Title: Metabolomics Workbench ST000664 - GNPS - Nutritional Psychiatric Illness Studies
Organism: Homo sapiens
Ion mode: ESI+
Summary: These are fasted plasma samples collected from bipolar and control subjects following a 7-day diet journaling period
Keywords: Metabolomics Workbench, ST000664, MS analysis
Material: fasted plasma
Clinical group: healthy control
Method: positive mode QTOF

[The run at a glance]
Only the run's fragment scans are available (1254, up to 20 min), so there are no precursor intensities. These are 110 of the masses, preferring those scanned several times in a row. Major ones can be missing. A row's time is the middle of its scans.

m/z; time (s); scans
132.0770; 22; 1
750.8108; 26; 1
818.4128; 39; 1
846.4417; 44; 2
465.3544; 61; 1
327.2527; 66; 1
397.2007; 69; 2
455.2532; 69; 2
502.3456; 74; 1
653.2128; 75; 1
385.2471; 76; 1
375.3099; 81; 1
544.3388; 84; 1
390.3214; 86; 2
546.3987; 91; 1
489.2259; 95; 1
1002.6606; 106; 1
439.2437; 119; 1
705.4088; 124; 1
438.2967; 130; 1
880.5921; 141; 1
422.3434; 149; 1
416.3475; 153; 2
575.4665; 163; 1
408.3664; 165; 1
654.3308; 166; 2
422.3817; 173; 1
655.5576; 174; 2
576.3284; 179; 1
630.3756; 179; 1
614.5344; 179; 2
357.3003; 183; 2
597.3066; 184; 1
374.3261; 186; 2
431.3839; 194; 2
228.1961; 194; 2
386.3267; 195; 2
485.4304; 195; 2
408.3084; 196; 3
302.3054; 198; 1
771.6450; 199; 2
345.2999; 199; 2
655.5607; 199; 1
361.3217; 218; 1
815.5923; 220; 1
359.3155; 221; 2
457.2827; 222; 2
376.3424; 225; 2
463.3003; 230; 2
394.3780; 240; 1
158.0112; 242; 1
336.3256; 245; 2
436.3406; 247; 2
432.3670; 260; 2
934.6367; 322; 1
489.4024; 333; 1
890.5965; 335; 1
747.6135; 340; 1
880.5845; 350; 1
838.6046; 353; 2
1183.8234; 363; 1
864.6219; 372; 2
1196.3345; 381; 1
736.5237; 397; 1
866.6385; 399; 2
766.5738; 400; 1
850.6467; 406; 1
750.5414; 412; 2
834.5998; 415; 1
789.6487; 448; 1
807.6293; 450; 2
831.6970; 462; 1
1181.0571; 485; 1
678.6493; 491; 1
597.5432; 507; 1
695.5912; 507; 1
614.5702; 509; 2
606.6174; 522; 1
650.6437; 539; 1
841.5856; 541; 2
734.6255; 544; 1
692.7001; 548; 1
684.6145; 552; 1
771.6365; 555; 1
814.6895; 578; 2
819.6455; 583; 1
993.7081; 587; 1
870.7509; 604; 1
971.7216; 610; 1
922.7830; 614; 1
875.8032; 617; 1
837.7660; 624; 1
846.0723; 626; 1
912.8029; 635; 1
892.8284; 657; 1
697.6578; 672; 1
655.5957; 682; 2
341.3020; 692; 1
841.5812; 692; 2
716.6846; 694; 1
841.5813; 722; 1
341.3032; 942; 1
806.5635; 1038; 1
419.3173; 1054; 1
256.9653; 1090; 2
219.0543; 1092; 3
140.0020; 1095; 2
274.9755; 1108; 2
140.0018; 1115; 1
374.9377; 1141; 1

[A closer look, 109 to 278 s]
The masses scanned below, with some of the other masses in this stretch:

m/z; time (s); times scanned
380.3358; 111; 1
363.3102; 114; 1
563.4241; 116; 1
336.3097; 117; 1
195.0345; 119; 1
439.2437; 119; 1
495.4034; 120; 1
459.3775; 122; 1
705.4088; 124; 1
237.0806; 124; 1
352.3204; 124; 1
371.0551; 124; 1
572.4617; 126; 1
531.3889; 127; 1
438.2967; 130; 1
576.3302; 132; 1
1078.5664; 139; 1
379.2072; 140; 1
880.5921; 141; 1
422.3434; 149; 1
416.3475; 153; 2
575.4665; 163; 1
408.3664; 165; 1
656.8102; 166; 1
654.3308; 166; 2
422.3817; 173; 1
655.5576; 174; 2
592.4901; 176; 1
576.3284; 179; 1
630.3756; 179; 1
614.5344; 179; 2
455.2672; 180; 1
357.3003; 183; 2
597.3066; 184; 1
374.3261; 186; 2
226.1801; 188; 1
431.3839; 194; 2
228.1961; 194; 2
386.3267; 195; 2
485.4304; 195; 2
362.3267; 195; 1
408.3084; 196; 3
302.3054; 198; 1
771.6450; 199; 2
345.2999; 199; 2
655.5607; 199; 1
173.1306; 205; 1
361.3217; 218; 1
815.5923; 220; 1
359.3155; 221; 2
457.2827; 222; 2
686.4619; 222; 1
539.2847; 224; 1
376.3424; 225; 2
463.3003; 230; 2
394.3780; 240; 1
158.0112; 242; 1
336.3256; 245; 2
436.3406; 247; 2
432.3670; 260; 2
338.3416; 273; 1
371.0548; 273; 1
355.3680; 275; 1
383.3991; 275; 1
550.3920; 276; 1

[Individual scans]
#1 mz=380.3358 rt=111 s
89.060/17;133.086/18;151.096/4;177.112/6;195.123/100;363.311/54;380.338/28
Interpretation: [M+NH4]+ of C20H42O5; probably 3,6,9,12-Tetraoxatetracosan-1-ol, CCCCCCCCCCCCOCCOCCOCCOCCO or a near isomer. (p = 0.79). Class: Organooxygen compounds.
Peak formulas, by exact mass:
151.096 C6H15O4+
195.123 C8H19O5+
363.311 C20H43O5+
380.338 C20H46NO5+ (precursor)

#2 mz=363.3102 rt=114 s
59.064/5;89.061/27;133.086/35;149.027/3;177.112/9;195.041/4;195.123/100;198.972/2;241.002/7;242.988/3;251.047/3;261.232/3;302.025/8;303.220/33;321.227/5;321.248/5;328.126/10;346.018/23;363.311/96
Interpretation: Elutes with scan 1, and the two masses fit one molecule, C20H42O5, as [M+NH4]+ there and [M+H]+ here. Tentatively 3,6,9,12-Tetraoxatetracosan-1-ol, CCCCCCCCCCCCOCCOCCOCCOCCO or a related isomer (C20H42O5, [M+H]+). This scan alone may not settle the call. (p = 0.56).
Chance of each structure for C20H42O5 [M+H]+:
3,6,9,12-Tetraoxatetracosan-1-ol, CCCCCCCCCCCCOCCOCCOCCOCCO: 38%
2-[2-[2-[2-(2-methylundecoxy)ethoxy]ethoxy]ethoxy]ethanol, CCCCCCCCCC(C)COCCOCCOCCOCCO: 4%
2-[2-[2-[2-(3-methylundecoxy)ethoxy]ethoxy]ethoxy]ethanol, CCCCCCCCC(C)CCOCCOCCOCCOCCO: 4%
2-[2-[2-(2-dodecan-2-yloxyethoxy)ethoxy]ethoxy]ethanol, CCCCCCCCCCC(C)OCCOCCOCCOCCO: 3%
2-[2-[2-[2-(3-ethyldecoxy)ethoxy]ethoxy]ethoxy]ethanol, CCCCCCCC(CC)CCOCCOCCOCCOCCO: 3%
other: 48%
Peak formulas, by exact mass:
195.123 C8H19O5+
363.311 C20H43O5+ (precursor)

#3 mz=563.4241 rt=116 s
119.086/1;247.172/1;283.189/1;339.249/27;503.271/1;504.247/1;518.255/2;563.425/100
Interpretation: Ion formula probably C32H60NaO6+. Another ion of the same compound would help confirm this. (p = 0.62).
Peak formulas, by exact mass:
119.086 C9H11+
339.249 C18H36NaO4+
563.425 C32H60NaO6+ (precursor)

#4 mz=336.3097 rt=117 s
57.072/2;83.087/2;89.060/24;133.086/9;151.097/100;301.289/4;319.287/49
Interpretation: [M+NH4]+ of C18H38O4; probably Triethylene Glycol Monododecyl Ether, CCCCCCCCCCCCOCCOCCOCCO or a near isomer. (p = 0.80). Class: Organooxygen compounds.
Peak formulas, by exact mass:
151.097 C6H15O4+

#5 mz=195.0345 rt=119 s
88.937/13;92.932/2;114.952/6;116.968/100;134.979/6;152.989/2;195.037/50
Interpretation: Likely inorganic or metal-containing ion. (p = 0.80)

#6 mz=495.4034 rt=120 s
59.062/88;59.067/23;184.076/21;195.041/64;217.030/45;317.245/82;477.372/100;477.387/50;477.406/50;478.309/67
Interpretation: Ion formula probably C30H55O5+. This scan alone may not settle the call.

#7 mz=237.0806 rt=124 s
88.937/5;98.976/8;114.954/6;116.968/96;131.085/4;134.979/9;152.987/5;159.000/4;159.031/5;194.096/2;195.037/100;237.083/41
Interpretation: Likely inorganic or metal-containing ion. (p = 0.93)

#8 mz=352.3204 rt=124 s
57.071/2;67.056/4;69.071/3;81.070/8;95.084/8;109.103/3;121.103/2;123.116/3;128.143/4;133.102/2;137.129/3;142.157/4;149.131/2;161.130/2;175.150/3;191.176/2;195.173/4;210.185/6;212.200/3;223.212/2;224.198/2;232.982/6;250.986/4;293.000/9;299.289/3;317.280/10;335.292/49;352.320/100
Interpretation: Ion formula probably C22H42NO2+. This scan alone may not settle the call.

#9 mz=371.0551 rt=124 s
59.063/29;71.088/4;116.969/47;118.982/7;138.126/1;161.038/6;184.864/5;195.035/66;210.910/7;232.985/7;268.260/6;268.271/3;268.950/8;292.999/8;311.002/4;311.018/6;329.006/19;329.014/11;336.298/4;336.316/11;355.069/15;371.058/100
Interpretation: Likely metal adduct ion. This scan alone may not settle the call. (p = 0.62)

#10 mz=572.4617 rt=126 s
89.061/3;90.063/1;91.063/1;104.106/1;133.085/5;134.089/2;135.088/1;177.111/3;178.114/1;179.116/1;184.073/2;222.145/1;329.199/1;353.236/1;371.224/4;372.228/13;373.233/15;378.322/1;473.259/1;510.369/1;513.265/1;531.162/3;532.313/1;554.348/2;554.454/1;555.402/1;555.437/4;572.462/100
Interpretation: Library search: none. No formula scored well. Neutral losses: NH3 to 555.437. Small ions: 104.106 C5H14NO+.

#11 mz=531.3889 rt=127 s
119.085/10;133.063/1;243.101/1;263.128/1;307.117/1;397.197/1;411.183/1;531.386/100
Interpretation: Ion C27H56NaO8+, likely [M+Na]+ of C27H56O8; structure open. Another ion of the same compound would help confirm this. (p = 0.74).
Peak formulas, by exact mass:
119.085 C9H11+
531.386 C27H56NaO8+ (precursor)

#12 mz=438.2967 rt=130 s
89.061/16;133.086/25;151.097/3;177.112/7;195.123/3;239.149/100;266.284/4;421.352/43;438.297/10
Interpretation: Ion formula probably C21H45NO6P+.

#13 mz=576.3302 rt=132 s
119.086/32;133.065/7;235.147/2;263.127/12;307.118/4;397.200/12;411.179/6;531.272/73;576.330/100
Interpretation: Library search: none. Candidate ion formulas, none certain: C35H46NO6+ 0.26; C28H51NO9P+ 0.13. Neutral losses: C2H7N to 531.272. Small ions: 119.086 C9H11+.

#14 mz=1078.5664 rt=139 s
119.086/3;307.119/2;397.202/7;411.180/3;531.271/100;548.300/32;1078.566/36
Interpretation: Ion formula probably C66H80NO12+. Another ion of the same compound would help confirm this. Much of the strong signal is not assigned to this ion.

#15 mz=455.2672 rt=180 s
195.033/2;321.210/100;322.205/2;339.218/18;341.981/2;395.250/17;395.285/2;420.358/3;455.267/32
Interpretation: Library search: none. Candidate ion formulas, none certain: C21H45O6P2+ 0.20.

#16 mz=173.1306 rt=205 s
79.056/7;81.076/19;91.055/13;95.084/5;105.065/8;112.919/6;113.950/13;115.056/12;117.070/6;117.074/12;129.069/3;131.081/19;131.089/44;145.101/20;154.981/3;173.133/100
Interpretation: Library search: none. No formula scored well. Neutral losses: C2H4 to 145.101, C6H6 to 95.084. Small ions: 145.101 C11H13+.

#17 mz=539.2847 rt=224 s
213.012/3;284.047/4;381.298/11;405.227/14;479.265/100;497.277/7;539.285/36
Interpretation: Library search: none. Candidate ion formulas, none certain: C28H43O10+ 0.53. Top candidate: [M+H]+ of C28H42O10. If C28H43O10+: fragments: 497.277 C26H41O9+, 479.265 C26H39O8+, 405.227 C23H33O6+. Neutral losses: C2H4O2 to 479.265.

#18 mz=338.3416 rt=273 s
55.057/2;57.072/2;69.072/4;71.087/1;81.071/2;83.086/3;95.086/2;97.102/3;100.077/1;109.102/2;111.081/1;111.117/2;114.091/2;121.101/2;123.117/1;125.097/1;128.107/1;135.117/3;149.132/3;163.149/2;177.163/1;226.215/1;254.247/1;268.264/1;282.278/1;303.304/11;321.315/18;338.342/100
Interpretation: C22H43NO, seen as [M+H]+: FA 22:1 amide. (fatty acid amide).
Peak formulas, by exact mass:
81.071 C6H9+
83.086 C6H11+
95.086 C7H11+
97.102 C7H13+
109.102 C8H13+
111.081 C7H11O+
111.117 C8H15+
114.091 C6H12NO+
121.101 C9H13+
123.117 C9H15+
125.097 C8H13O+
128.107 C7H14NO+
135.117 C10H15+
149.132 C11H17+
163.149 C12H19+
177.163 C13H21+
254.247 C16H32NO+
303.304 C22H39+
321.315 C22H41O+
338.342 C22H44NO+ (precursor)

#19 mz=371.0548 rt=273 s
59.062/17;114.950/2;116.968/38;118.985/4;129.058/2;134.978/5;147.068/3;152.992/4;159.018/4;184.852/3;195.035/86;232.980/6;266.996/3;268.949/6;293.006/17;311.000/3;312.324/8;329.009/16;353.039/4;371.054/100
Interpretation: Likely metal adduct ion. (p = 0.78)

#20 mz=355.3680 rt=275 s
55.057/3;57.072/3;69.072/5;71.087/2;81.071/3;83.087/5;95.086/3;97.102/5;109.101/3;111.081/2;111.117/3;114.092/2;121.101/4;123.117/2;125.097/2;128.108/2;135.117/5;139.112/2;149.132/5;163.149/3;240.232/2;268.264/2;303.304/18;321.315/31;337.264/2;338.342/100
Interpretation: Elutes with scan 18, and together they fit one molecule, C22H43NO, as [M+H]+ there and [M+NH4]+ here. So this ion is probably C22H47N2O+.
Peak formulas, by exact mass:
97.102 C7H13+
135.117 C10H15+
149.132 C11H17+
338.342 C22H44NO+

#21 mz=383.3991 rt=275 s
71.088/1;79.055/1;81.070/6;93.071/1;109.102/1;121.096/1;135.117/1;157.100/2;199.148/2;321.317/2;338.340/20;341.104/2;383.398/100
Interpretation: Ion formula C24H51N2O+; adduct and structure open. This scan alone may not settle the call.

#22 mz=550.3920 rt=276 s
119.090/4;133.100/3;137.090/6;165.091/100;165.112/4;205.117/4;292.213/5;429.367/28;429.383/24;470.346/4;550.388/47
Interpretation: Ion C32H56NO4S+, likely [M+H]+ of C32H55NO4S; structure open. (p = 0.84). Class: Prenol lipids.
Chance of each structure for C32H55NO4S [M+H]+:
Cc1c(C)c2c(c(CNC(CS)C(=O)O)c1O)CCC(C)(CCCC(C)CCCC(C)CCCC(C)C)O2: 17%
Cc1c(C)c2c(c(C)c1O)CC(SCC(N)C(=O)O)C(C)(CCCC(C)CCCC(C)CCCC(C)C)O2 (in silico): 3%
other: 80%
Peak formulas, by exact mass:
165.091 C10H13O2+
470.346 C30H48NOS+
550.388 C32H56NO4S+ (precursor)

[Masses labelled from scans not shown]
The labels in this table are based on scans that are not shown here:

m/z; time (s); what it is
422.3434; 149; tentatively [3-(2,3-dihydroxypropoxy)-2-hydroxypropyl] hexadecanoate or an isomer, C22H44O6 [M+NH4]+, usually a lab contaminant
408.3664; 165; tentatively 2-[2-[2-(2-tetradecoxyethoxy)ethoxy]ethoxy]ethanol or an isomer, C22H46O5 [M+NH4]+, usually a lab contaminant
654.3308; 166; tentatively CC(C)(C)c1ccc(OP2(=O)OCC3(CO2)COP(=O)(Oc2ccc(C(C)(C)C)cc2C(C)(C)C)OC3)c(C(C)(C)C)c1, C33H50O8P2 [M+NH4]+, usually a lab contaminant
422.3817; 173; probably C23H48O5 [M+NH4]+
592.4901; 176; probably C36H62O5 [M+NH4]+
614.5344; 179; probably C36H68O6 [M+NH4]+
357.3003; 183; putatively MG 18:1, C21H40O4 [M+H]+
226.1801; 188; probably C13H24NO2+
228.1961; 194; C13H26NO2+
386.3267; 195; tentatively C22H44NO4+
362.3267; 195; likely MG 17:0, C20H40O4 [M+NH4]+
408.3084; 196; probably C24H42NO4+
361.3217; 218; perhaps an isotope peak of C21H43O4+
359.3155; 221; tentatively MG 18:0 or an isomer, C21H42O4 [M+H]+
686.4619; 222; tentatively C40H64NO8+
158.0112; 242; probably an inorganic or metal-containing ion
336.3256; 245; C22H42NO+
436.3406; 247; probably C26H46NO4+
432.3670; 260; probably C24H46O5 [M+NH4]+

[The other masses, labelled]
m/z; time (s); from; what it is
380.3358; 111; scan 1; likely 3,6,9,12-Tetraoxatetracosan-1-ol or an isomer, C20H42O5 [M+NH4]+, usually a lab contaminant
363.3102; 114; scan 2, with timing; probably [M+H]+ of the molecule that gives 380.3358 (likely 3,6,9,12-Tetraoxatetracosan-1-ol or an isomer), usually a lab contaminant
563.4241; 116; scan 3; tentatively C32H60NaO6+
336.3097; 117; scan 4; likely Triethylene Glycol Monododecyl Ether or an isomer, C18H38O4 [M+NH4]+, usually a lab contaminant
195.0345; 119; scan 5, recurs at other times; probably an inorganic or metal-containing ion (perhaps background, or a peak's tail)
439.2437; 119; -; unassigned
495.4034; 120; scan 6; tentatively C30H55O5+
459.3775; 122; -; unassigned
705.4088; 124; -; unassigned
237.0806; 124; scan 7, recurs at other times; probably an inorganic or metal-containing ion (perhaps background, or a peak's tail)
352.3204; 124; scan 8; tentatively C22H42NO2+
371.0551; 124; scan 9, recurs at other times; probably a metal adduct ion (perhaps background, or a peak's tail)
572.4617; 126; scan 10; unassigned
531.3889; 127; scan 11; probably C27H56O8 [M+Na]+
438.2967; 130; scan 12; tentatively C21H45NO6P+
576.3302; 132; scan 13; unassigned
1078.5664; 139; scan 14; tentatively C66H80NO12+ (the spectrum may be mixed)
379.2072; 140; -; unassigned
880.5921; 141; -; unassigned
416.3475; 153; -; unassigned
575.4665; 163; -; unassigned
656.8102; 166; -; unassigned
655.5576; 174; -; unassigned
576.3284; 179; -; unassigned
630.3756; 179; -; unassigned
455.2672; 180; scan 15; unassigned
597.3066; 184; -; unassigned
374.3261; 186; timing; probably [M+NH4]+ of the molecule that gives 357.3003 (putatively MG 18:1)
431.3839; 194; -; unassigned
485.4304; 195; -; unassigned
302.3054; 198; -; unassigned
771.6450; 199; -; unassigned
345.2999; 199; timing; probably [M+H]+ of the molecule that gives 362.3267 (likely MG 17:0)
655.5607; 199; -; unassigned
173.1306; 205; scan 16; unassigned
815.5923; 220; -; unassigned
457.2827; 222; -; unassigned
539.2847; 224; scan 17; unassigned
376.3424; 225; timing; probably [M+NH4]+ of the molecule that gives 359.3155 (tentatively MG 18:0 or an isomer)
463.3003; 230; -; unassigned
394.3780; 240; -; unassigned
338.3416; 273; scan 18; putatively FA 22:1 amide, C22H43NO [M+H]+, usually a lab contaminant
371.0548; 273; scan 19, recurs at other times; probably a metal adduct ion (perhaps background, or a peak's tail)
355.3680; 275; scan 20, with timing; probably [M+NH4]+ of the molecule that gives 338.3416 (putatively FA 22:1 amide), usually a lab contaminant
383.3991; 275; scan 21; probably C24H51N2O+
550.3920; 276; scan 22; probably C32H55NO4S [M+H]+

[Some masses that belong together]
- At 111 s, 2 masses probably come from one molecule, likely 3,6,9,12-Tetraoxatetracosan-1-ol or an isomer (C20H42O5), usually a lab contaminant: 380.3358 [M+NH4]+ and 363.3102 [M+H]+.
- At 183 s, 2 masses probably come from one molecule, putatively MG 18:1 (C21H40O4): 357.3003 [M+H]+ and 374.3261 [M+NH4]+.
- At 195 s, 2 masses probably come from one molecule, likely MG 17:0 (C20H40O4): 362.3267 [M+NH4]+ and 345.2999 [M+H]+.
- At 221 s, 2 masses probably come from one molecule, tentatively MG 18:0 or an isomer (C21H42O4): 359.3155 [M+H]+ and 376.3424 [M+NH4]+.
- At 273 s, 2 masses probably come from one molecule, putatively FA 22:1 amide (C22H43NO), usually a lab contaminant: 338.3416 [M+H]+ and 355.3680 [M+NH4]+.